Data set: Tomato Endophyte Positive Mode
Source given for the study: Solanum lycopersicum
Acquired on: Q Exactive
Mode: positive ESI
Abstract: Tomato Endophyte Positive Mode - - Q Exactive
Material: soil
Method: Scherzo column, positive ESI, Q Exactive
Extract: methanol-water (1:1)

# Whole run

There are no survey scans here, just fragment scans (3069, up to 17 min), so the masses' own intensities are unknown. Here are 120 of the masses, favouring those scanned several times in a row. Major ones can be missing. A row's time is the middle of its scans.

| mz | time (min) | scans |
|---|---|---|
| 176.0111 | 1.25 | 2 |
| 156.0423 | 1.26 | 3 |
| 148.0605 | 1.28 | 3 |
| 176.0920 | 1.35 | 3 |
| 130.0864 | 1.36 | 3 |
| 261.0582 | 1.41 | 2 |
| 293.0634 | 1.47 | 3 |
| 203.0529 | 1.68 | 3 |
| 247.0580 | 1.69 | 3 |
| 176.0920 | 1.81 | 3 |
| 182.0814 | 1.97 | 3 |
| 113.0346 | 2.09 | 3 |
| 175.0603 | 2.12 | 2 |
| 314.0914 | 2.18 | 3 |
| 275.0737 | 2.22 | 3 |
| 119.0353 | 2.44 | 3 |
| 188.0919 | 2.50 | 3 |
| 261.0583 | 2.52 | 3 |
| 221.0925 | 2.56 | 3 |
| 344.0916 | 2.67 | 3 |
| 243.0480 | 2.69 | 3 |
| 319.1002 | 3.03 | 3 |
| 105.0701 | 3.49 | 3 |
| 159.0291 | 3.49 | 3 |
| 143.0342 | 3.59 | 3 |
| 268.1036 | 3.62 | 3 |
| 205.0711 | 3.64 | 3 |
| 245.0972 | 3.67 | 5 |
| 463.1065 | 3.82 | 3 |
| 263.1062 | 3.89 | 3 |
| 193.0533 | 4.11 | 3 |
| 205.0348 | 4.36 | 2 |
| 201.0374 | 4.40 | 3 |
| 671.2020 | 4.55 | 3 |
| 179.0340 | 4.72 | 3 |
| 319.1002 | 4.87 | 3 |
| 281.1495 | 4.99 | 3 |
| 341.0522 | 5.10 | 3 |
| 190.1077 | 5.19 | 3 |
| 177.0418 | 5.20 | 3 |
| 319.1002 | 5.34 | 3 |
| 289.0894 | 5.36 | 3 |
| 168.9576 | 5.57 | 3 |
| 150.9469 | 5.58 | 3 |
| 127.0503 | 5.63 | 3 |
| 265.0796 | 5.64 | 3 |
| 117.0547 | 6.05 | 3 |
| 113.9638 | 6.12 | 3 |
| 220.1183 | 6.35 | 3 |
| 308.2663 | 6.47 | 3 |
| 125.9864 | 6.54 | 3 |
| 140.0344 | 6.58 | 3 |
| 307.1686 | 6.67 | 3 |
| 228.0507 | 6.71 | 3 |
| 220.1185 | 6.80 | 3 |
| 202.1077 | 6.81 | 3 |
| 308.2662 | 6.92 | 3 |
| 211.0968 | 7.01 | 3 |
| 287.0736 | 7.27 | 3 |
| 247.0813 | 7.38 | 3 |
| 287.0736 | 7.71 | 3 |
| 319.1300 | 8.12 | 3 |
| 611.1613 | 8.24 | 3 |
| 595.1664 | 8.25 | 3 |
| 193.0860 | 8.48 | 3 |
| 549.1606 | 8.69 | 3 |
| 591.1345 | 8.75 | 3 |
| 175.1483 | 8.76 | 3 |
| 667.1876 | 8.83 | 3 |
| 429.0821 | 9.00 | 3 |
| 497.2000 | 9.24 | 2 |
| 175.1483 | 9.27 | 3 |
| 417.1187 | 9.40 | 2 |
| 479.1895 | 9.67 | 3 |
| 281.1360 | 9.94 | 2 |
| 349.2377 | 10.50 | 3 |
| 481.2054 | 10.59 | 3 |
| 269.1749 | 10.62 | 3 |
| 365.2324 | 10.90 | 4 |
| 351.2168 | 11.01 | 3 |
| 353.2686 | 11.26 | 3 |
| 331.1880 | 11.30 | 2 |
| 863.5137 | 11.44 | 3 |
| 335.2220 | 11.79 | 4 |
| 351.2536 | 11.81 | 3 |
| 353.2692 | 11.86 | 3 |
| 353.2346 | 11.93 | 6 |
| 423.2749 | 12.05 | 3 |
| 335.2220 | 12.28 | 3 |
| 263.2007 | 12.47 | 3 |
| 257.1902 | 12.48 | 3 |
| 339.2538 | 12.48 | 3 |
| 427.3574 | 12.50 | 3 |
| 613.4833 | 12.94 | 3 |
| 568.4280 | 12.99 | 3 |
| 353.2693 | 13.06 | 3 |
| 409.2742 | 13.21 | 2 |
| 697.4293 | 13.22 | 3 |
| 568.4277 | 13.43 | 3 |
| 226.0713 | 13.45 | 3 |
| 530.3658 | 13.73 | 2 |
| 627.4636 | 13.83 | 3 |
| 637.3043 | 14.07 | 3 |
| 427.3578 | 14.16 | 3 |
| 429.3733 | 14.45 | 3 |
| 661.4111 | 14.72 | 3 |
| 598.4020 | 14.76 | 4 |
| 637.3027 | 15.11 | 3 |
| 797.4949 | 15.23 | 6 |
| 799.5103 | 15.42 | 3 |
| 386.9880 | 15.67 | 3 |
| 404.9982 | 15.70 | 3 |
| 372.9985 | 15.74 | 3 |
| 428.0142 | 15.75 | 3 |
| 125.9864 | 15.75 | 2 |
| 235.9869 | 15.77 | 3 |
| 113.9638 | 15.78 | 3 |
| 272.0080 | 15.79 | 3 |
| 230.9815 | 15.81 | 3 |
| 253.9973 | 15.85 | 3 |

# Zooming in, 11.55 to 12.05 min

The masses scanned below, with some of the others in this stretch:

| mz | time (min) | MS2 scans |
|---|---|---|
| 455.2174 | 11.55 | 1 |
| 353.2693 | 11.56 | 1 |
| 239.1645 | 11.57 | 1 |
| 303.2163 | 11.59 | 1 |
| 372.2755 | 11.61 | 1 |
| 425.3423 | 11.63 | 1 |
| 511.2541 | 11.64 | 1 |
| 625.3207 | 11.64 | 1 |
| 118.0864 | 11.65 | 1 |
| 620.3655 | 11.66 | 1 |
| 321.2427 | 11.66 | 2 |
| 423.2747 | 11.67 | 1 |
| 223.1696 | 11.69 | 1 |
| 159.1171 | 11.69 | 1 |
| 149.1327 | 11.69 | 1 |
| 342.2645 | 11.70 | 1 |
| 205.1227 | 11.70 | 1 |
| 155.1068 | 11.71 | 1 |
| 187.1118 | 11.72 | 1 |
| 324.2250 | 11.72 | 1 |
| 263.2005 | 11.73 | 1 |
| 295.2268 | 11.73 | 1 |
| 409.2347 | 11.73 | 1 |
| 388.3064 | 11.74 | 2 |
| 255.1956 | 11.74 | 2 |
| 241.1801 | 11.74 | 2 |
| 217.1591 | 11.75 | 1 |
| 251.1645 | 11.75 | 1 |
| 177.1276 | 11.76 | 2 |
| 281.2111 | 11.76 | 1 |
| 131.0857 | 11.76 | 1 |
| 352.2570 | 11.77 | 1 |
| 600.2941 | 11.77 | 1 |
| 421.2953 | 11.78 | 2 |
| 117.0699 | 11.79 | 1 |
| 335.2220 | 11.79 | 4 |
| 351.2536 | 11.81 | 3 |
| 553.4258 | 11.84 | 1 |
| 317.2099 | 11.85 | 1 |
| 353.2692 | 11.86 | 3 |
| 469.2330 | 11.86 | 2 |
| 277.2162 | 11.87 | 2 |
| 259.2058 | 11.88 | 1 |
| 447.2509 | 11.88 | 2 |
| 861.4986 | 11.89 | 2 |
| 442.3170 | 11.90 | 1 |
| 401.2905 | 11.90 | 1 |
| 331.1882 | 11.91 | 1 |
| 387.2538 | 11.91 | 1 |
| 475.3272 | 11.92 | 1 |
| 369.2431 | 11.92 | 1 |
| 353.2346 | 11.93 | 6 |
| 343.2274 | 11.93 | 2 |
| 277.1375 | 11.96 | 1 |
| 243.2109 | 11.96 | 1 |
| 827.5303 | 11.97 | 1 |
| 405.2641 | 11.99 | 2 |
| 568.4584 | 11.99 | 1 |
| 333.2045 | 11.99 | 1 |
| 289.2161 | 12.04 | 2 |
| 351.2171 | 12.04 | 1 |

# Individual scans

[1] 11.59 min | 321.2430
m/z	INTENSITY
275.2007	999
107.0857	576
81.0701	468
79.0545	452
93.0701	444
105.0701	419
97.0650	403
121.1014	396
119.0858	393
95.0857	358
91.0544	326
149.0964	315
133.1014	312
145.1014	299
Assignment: Tentatively the lipid FA 18:4;O ethyl ester (C20H32O3, [M+H]+).
Assigned peaks:
  79.0545 C6H7+
  81.0701 C6H9+
  91.0544 C7H7+
  93.0701 C7H9+
  95.0857 C7H11+
  97.0650 C6H9O+
  105.0701 C8H9+
  107.0857 C8H11+
  119.0858 C9H11+
  121.1014 C9H13+
  133.1014 C10H13+
  145.1014 C11H13+
  149.0964 C10H13O+
  275.2007 C18H27O2+ (loss of C2H6O)

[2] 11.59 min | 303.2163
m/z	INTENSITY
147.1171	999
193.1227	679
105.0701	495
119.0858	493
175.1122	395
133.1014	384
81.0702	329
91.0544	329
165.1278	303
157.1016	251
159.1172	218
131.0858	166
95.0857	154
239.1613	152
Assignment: Tentative composition C16H31O5+. This ion alone may not settle the call.
Assigned peaks:
  81.0702 C6H9+
  91.0544 C7H7+
  95.0857 C7H11+
  105.0701 C8H9+
  119.0858 C9H11+
  131.0858 C10H11+
  133.1014 C10H13+
  147.1171 C11H15+
  157.1016 C12H13+
  159.1172 C12H15+
  165.1278 C11H17O+

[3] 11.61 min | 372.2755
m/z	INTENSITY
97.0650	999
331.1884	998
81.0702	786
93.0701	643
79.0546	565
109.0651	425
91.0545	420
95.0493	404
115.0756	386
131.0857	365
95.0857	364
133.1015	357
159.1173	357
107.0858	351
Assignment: Tentative composition C20H38NO5+. This scan alone may not settle the call.
Assigned peaks:
  79.0546 C6H7+
  81.0702 C6H9+
  91.0545 C7H7+
  93.0701 C7H9+
  95.0493 C6H7O+
  95.0857 C7H11+
  97.0650 C6H9O+
  107.0858 C8H11+
  109.0651 C7H9O+
  115.0756 C6H11O2+
  131.0857 C10H11+
  133.1015 C10H13+
  159.1173 C12H15+

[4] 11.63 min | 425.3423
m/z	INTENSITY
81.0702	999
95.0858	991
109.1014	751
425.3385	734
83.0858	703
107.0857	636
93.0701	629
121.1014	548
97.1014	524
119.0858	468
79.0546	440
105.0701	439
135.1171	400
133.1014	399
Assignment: Candidate ion formulas, none certain: C29H45O2+, score 0.89. Under C29H45O2+: fragments: 135.1171 C10H15+, 133.1014 C10H13+, 121.1014 C9H13+, 119.0858 C9H11+, 109.1014 C8H13+, 107.0857 C8H11+, 105.0701 C8H9+, 97.1014 C7H13+, 95.0858 C7H11+, 93.0701 C7H9+, 83.0858 C6H11+, 81.0702 C6H9+, 79.0546 C6H7+.

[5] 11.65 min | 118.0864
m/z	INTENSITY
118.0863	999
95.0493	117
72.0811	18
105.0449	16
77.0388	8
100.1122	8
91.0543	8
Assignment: Tentative composition C5H12NO2+. This spectrum alone may not be enough to confirm it.

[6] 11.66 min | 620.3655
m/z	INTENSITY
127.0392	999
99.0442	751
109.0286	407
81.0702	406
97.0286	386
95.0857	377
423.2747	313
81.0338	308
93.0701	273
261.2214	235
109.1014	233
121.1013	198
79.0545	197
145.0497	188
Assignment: Tentatively CCC=CCC=CCC=CCCCCCCCC(=O)OCC1OC(CO)(OC2OC(CO)C(O)C(O)C2O)C(O)C1O or a related isomer (C30H50O12, [M+NH4]+).
Assigned peaks:
  79.0545 C6H7+
  81.0338 C5H5O+
  81.0702 C6H9+
  93.0701 C7H9+
  95.0857 C7H11+
  97.0286 C5H5O2+
  99.0442 C5H7O2+
  109.0286 C6H5O2+
  109.1014 C8H13+
  121.1013 C9H13+
  127.0392 C6H7O3+
  145.0497 C6H9O4+
  261.2214 C18H29O+
  423.2747 C24H39O6+
Possible structures for C30H50O12 [M+NH4]+ (probability):
  CCC=CCC=CCC=CCCCCCCCC(=O)OCC1OC(CO)(OC2OC(CO)C(O)C(O)C2O)C(O)C1O: 0.07
  CCC=CCC=CCC=CCCCCCCCC(=O)OCC1OC(OC2(CO)OC(CO)C(O)C2O)C(O)C(O)C1O: 0.07
  CCC=CCC=CCC=CCCCCCCCC(=O)OCC1(OC2OC(CO)C(O)C(O)C2O)OC(CO)C(O)C1O: 0.07
  other: 0.79

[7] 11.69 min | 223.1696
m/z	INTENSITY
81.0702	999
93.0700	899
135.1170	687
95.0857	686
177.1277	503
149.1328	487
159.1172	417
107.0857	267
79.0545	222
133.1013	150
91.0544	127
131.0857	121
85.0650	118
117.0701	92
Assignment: The ion is C14H23O2+.
Assigned peaks:
  79.0545 C6H7+
  81.0702 C6H9+
  85.0650 C5H9O+
  91.0544 C7H7+
  93.0700 C7H9+
  95.0857 C7H11+
  107.0857 C8H11+
  117.0701 C9H9+
  133.1013 C10H13+ (loss of C4H10O2)
  135.1170 C10H15+ (loss of C4H8O2)
  149.1328 C11H17+ (loss of C3H6O2)
  159.1172 C12H15+
  177.1277 C12H17O+ (loss of C2H6O)

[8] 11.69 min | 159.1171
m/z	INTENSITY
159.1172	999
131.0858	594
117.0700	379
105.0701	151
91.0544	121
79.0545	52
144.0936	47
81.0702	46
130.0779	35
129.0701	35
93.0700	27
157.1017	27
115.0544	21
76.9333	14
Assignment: The ion is C12H15+.
Assigned peaks:
  79.0545 C6H7+ (loss of C6H8)
  81.0702 C6H9+ (loss of C6H6)
  91.0544 C7H7+ (loss of C5H8)
  93.0700 C7H9+ (loss of C5H6)
  105.0701 C8H9+ (loss of C4H6)
  117.0700 C9H9+ (loss of C3H6)
  129.0701 C10H9+ (loss of C2H6)
  131.0858 C10H11+ (loss of C2H4)
  159.1172 precursor

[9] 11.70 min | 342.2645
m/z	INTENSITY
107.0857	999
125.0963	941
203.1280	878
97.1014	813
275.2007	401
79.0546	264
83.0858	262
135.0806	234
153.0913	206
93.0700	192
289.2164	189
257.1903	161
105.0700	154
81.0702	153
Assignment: The ion is C19H36NO4+.
Assigned peaks:
  79.0546 C6H7+
  81.0702 C6H9+
  83.0858 C6H11+
  93.0700 C7H9+
  97.1014 C7H13+
  105.0700 C8H9+
  107.0857 C8H11+
  125.0963 C8H13O+
  135.0806 C9H11O+
  153.0913 C9H13O2+
  203.1280 C10H19O4+
  257.1903 C18H25O+
  275.2007 C18H27O2+
  289.2164 C19H29O2+ (loss of 2 H2O + NH3)

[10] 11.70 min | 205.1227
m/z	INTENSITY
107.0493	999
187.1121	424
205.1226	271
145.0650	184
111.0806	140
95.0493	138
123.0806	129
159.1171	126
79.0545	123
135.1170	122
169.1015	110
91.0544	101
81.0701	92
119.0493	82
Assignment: The ion is C13H17O2+.
Assigned peaks:
  79.0545 C6H7+
  81.0701 C6H9+
  91.0544 C7H7+
  95.0493 C6H7O+
  107.0493 C7H7O+ (loss of C6H10O)
  111.0806 C7H11O+ (loss of C6H6O)
  119.0493 C8H7O+ (loss of C5H10O)
  123.0806 C8H11O+ (loss of C5H6O)
  135.1170 C10H15+ (loss of C3H2O2)
  145.0650 C10H9O+ (loss of C3H8O)
  159.1171 C12H15+ (loss of CH2O2)
  169.1015 C13H13+ (loss of 2 H2O)
  187.1121 C13H15O+ (loss of H2O)
  205.1226 precursor

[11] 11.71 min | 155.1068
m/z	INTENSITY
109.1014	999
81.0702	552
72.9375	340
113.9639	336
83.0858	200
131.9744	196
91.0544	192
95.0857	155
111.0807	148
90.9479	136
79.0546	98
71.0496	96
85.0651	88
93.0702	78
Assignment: Likely formula C9H14O2 ([M+H]+, ion C9H15O2+).
Assigned peaks:
  71.0496 C4H7O+ (loss of C5H8O)
  79.0546 C6H7+ (loss of C3H8O2)
  81.0702 C6H9+ (loss of C3H6O2)
  83.0858 C6H11+ (loss of C3H4O2)
  85.0651 C5H9O+ (loss of C4H6O)
  91.0544 C7H7+
  93.0702 C7H9+ (loss of C2H6O2)
  95.0857 C7H11+ (loss of C2H4O2)
  109.1014 C8H13+ (loss of CH2O2)
  111.0807 C7H11O+ (loss of C2H4O)
Possible structures for C9H14O2 [M+H]+ (probability):
  3-ethyl-2-ethylidenepentanedial, CC=C(C=O)C(CC)CC=O: 0.06
  5,5-dimethyl-3-methylideneoxepan-2-one, C=C1CC(C)(C)CCOC1=O: 0.03
  3-methylidene-4-propan-2-yloxan-2-one, C=C1C(=O)OCCC1C(C)C: 0.03
  other: 0.88

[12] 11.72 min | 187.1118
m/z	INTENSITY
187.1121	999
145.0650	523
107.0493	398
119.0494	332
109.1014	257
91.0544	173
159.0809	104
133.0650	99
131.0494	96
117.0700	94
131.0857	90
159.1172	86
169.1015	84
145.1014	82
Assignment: The ion is C13H15O+.
Assigned peaks:
  91.0544 C7H7+ (loss of C6H8O)
  107.0493 C7H7O+ (loss of C6H8)
  117.0700 C9H9+ (loss of C4H6O)
  119.0494 C8H7O+ (loss of C5H8)
  131.0494 C9H7O+ (loss of C4H8)
  131.0857 C10H11+ (loss of C3H4O)
  133.0650 C9H9O+ (loss of C4H6)
  145.0650 C10H9O+ (loss of C3H6)
  145.1014 C11H13+ (loss of C2H2O)
  159.0809 C11H11O+ (loss of C2H4)
  159.1172 C12H15+ (loss of CO)
  169.1015 C13H13+ (loss of H2O)
  187.1121 precursor

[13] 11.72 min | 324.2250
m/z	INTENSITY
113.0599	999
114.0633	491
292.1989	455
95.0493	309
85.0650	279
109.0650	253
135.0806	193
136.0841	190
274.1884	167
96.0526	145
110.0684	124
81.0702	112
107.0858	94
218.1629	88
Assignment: Tentative composition C19H31O4+. The selected precursor is its M+1 isotope peak.

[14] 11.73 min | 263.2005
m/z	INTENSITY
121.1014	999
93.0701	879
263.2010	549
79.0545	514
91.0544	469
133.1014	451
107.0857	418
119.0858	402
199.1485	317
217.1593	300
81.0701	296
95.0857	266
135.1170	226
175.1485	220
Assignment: The ion is C17H27O2+.
Assigned peaks:
  79.0545 C6H7+
  81.0701 C6H9+
  91.0544 C7H7+
  93.0701 C7H9+
  95.0857 C7H11+
  107.0857 C8H11+
  119.0858 C9H11+
  121.1014 C9H13+
  133.1014 C10H13+
  135.1170 C10H15+
  175.1485 C13H19+ (loss of C4H8O2)
  199.1485 C15H19+
  217.1593 C15H21O+ (loss of C2H6O)
  263.2010 precursor

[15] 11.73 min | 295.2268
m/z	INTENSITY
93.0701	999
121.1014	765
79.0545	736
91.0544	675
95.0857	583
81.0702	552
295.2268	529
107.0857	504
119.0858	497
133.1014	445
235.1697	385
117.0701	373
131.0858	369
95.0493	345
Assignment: The ion is C18H31O3+.
Assigned peaks:
  79.0545 C6H7+
  81.0702 C6H9+
  91.0544 C7H7+
  93.0701 C7H9+
  95.0493 C6H7O+
  95.0857 C7H11+
  107.0857 C8H11+
  117.0701 C9H9+
  119.0858 C9H11+
  121.1014 C9H13+
  131.0858 C10H11+
  133.1014 C10H13+
  235.1697 C15H23O2+ (loss of C3H8O)
  295.2268 precursor

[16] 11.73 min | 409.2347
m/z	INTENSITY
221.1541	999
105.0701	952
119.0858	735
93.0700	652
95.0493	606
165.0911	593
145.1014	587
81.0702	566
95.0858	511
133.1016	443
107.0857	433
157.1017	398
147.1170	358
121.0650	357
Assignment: Tentative composition C24H34NaO4+. This ion alone may not settle the call.
Assigned peaks:
  81.0702 C6H9+
  93.0700 C7H9+
  95.0493 C6H7O+
  95.0858 C7H11+
  105.0701 C8H9+
  107.0857 C8H11+
  119.0858 C9H11+
  121.0650 C8H9O+
  133.1016 C10H13+
  145.1014 C11H13+
  147.1170 C11H15+
  157.1017 C12H13+
  165.0911 C10H13O2+
  221.1541 C14H21O2+

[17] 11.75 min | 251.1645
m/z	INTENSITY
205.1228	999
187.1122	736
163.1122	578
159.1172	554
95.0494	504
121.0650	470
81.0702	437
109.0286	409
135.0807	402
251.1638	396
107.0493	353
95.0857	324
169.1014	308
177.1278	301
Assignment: The ion is C15H23O3+.
Assigned peaks:
  81.0702 C6H9+
  95.0494 C6H7O+
  95.0857 C7H11+
  107.0493 C7H7O+
  109.0286 C6H5O2+
  121.0650 C8H9O+
  135.0807 C9H11O+
  159.1172 C12H15+ (loss of C3H8O3)
  163.1122 C11H15O+ (loss of C4H8O2)
  169.1014 C13H13+
  177.1278 C12H17O+ (loss of C3H6O2)
  187.1122 C13H15O+
  205.1228 C13H17O2+ (loss of C2H6O)
  251.1638 precursor

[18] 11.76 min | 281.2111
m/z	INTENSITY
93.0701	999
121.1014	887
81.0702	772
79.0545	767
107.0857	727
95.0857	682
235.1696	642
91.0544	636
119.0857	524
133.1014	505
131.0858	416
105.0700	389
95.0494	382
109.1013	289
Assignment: The ion is C17H29O3+.
Assigned peaks:
  79.0545 C6H7+
  81.0702 C6H9+
  91.0544 C7H7+
  93.0701 C7H9+
  95.0494 C6H7O+
  95.0857 C7H11+
  105.0700 C8H9+
  107.0857 C8H11+
  109.1013 C8H13+
  119.0857 C9H11+
  121.1014 C9H13+
  131.0858 C10H11+
  133.1014 C10H13+
  235.1696 C15H23O2+ (loss of C2H6O)

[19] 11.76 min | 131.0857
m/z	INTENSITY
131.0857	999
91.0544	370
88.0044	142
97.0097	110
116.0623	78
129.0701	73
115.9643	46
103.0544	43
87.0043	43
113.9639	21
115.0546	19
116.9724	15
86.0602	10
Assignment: Tentative composition C10H11+.
Assigned peaks:
  91.0544 C7H7+ (loss of C3H4)
  103.0544 C8H7+ (loss of C2H4)
  115.0546 C9H7+ (loss of CH4)
  116.0623 C9H8+•
  131.0857 precursor

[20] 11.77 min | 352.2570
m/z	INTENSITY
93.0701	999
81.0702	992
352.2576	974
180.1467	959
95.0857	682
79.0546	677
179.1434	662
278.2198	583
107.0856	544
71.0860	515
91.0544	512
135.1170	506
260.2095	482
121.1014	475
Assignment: The ion is C21H35O4+. The selected precursor is its M+1 isotope peak.

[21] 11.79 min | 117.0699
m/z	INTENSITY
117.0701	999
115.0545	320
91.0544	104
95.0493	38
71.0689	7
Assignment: The ion is C9H9+.

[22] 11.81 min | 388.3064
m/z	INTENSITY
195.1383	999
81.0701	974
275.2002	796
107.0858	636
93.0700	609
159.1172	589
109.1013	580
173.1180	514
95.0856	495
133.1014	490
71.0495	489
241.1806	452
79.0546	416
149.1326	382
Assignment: The ion is C21H42NO5+.
Assigned peaks:
  71.0495 C4H7O+
  79.0546 C6H7+
  81.0701 C6H9+
  93.0700 C7H9+
  95.0856 C7H11+
  107.0858 C8H11+
  109.1013 C8H13+
  133.1014 C10H13+
  149.1326 C11H17+
  159.1172 C12H15+
  173.1180 C9H17O3+
  195.1383 C12H19O2+
  241.1806 C14H25O3+
  275.2002 C18H27O2+

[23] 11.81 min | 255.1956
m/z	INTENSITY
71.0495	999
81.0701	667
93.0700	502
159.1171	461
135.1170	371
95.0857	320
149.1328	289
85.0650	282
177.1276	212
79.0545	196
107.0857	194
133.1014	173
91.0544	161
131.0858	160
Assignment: The ion is C15H27O3+.
Assigned peaks:
  71.0495 C4H7O+
  79.0545 C6H7+
  81.0701 C6H9+
  85.0650 C5H9O+
  91.0544 C7H7+
  93.0700 C7H9+
  95.0857 C7H11+
  107.0857 C8H11+
  131.0858 C10H11+
  133.1014 C10H13+
  135.1170 C10H15+
  149.1328 C11H17+
  159.1171 C12H15+
  177.1276 C12H17O+

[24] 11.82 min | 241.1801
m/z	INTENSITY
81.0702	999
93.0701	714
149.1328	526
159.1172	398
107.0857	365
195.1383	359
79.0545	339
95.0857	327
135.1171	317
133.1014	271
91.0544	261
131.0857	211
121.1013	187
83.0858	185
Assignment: Tentatively the lipid FA 12:2;O ethyl ester (C14H24O3, [M+H]+).
Assigned peaks:
  79.0545 C6H7+
  81.0702 C6H9+
  83.0858 C6H11+
  91.0544 C7H7+
  93.0701 C7H9+
  95.0857 C7H11+
  107.0857 C8H11+
  121.1013 C9H13+
  131.0857 C10H11+
  135.1171 C10H15+
  149.1328 C11H17+ (loss of C3H8O3)
  159.1172 C12H15+
  195.1383 C12H19O2+ (loss of C2H6O)

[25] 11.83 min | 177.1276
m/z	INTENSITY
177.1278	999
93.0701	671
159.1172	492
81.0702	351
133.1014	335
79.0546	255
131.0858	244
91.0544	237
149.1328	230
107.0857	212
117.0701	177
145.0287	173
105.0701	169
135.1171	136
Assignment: The ion is C12H17O+.
Assigned peaks:
  79.0546 C6H7+ (loss of C6H10O)
  81.0702 C6H9+ (loss of C6H8O)
  91.0544 C7H7+ (loss of C5H10O)
  93.0701 C7H9+ (loss of C5H8O)
  105.0701 C8H9+ (loss of C4H8O)
  107.0857 C8H11+ (loss of C4H6O)
  117.0701 C9H9+ (loss of C3H8O)
  131.0858 C10H11+ (loss of C2H6O)
  133.1014 C10H13+ (loss of C2H4O)
  135.1171 C10H15+ (loss of C2H2O)
  149.1328 C11H17+ (loss of CO)
  159.1172 C12H15+ (loss of H2O)
  177.1278 precursor

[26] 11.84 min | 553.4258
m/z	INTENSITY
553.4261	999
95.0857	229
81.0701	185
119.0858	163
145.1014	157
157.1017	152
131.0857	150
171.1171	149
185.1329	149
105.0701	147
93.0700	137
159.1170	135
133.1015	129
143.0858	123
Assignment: Tentative composition C36H57O4+.
Assigned peaks:
  81.0701 C6H9+
  93.0700 C7H9+
  95.0857 C7H11+
  105.0701 C8H9+
  119.0858 C9H11+
  131.0857 C10H11+
  133.1015 C10H13+
  143.0858 C11H11+
  145.1014 C11H13+
  157.1017 C12H13+
  159.1170 C12H15+
  171.1171 C13H15+
  185.1329 C14H17+
  553.4261 precursor

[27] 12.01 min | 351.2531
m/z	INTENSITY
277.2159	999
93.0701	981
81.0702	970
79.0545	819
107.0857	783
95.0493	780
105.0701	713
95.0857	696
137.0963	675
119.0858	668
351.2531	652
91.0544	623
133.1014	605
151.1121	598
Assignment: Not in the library, but it fragments like FA 18:3;O offset by +56.0262 = +C3H4O. Likely C21H34O4, observed as [M+H]+. The scaffold is a hypothesis.
Assigned peaks:
  79.0545 C6H7+
  81.0702 C6H9+
  91.0544 C7H7+
  93.0701 C7H9+
  95.0493 C6H7O+
  95.0857 C7H11+
  105.0701 C8H9+
  107.0857 C8H11+
  119.0858 C9H11+
  133.1014 C10H13+
  137.0963 C9H13O+
  151.1121 C10H15O+
  277.2159 C18H29O2+ (loss of C3H6O2)
  351.2531 precursor

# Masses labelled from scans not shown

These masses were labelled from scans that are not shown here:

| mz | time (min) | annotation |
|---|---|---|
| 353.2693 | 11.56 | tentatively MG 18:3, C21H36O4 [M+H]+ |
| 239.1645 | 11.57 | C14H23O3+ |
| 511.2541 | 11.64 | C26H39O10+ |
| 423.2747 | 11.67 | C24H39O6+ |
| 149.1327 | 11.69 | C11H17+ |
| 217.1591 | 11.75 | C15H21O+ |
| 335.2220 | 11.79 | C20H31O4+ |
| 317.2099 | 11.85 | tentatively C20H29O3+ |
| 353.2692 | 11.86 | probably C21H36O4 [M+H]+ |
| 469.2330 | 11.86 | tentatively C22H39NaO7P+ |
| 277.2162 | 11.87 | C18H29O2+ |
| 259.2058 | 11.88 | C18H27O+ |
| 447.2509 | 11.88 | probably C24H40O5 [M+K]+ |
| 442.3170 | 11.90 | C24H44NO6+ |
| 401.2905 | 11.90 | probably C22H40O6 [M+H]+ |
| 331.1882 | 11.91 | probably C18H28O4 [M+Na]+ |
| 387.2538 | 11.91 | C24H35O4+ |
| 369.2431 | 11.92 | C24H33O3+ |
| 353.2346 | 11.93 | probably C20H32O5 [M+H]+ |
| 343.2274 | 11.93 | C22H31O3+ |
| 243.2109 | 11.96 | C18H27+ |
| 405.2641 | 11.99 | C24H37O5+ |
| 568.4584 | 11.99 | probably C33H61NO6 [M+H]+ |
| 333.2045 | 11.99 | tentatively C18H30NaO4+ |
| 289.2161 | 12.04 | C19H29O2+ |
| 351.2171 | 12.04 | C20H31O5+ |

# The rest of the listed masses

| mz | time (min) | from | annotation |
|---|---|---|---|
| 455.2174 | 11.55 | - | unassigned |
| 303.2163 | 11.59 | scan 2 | tentatively C16H31O5+ |
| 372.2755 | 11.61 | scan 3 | tentatively C20H38NO5+ |
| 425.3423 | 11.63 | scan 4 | unassigned |
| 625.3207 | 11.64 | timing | probably [M+Na]+ of the molecule that gives 620.3655 (C30H50O12) |
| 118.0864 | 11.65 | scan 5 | tentatively C5H12NO2+ |
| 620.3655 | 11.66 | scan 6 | tentatively CCC=CCC=CCC=CCCCCCCCC(=O)OCC1OC(CO)(OC2OC(CO)C(O)C(O)C2O)C(O)C1O or an isomer, C30H50O12 [M+NH4]+ |
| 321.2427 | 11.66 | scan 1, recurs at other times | tentatively FA 18:4;O ethyl ester, C20H32O3 [M+H]+ (perhaps background, or a peak's tail) |
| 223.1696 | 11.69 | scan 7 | C14H23O2+ |
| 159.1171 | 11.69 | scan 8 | C12H15+ |
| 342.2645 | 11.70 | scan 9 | C19H36NO4+ |
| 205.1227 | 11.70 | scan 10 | C13H17O2+ |
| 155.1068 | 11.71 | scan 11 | probably C9H14O2 [M+H]+ |
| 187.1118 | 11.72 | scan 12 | C13H15O+ |
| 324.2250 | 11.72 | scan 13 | perhaps an isotope peak of C19H31O4+ |
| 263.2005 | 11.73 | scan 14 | C17H27O2+ |
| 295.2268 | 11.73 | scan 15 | C18H31O3+ |
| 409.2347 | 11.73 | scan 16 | tentatively C24H34NaO4+ |
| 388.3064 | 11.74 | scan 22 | C21H42NO5+ |
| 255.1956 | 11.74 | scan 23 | C15H27O3+ |
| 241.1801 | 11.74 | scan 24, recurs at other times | tentatively FA 12:2;O ethyl ester, C14H24O3 [M+H]+ (perhaps background, or a peak's tail) |
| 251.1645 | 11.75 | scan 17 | C15H23O3+ |
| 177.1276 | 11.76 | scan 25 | C12H17O+ |
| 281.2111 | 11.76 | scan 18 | C17H29O3+ |
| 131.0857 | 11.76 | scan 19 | tentatively C10H11+ |
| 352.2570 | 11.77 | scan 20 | perhaps an isotope peak of C21H35O4+ |
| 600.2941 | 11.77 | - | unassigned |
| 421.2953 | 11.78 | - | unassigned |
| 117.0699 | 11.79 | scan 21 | probably C9H9+ |
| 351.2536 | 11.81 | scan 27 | probably C21H34O4 [M+H]+ |
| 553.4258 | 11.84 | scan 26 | tentatively C36H57O4+ |
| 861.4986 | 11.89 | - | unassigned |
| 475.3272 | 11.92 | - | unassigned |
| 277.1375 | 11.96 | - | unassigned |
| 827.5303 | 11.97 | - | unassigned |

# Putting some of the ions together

- At 11.66 min, 2 masses probably come from one molecule, tentatively CCC=CCC=CCC=CCCCCCCCC(=O)OCC1OC(CO)(OC2OC(CO)C(O)C(O)C2O)C(O)C1O or an isomer (C30H50O12): 620.3655 [M+NH4]+ and 625.3207 [M+Na]+.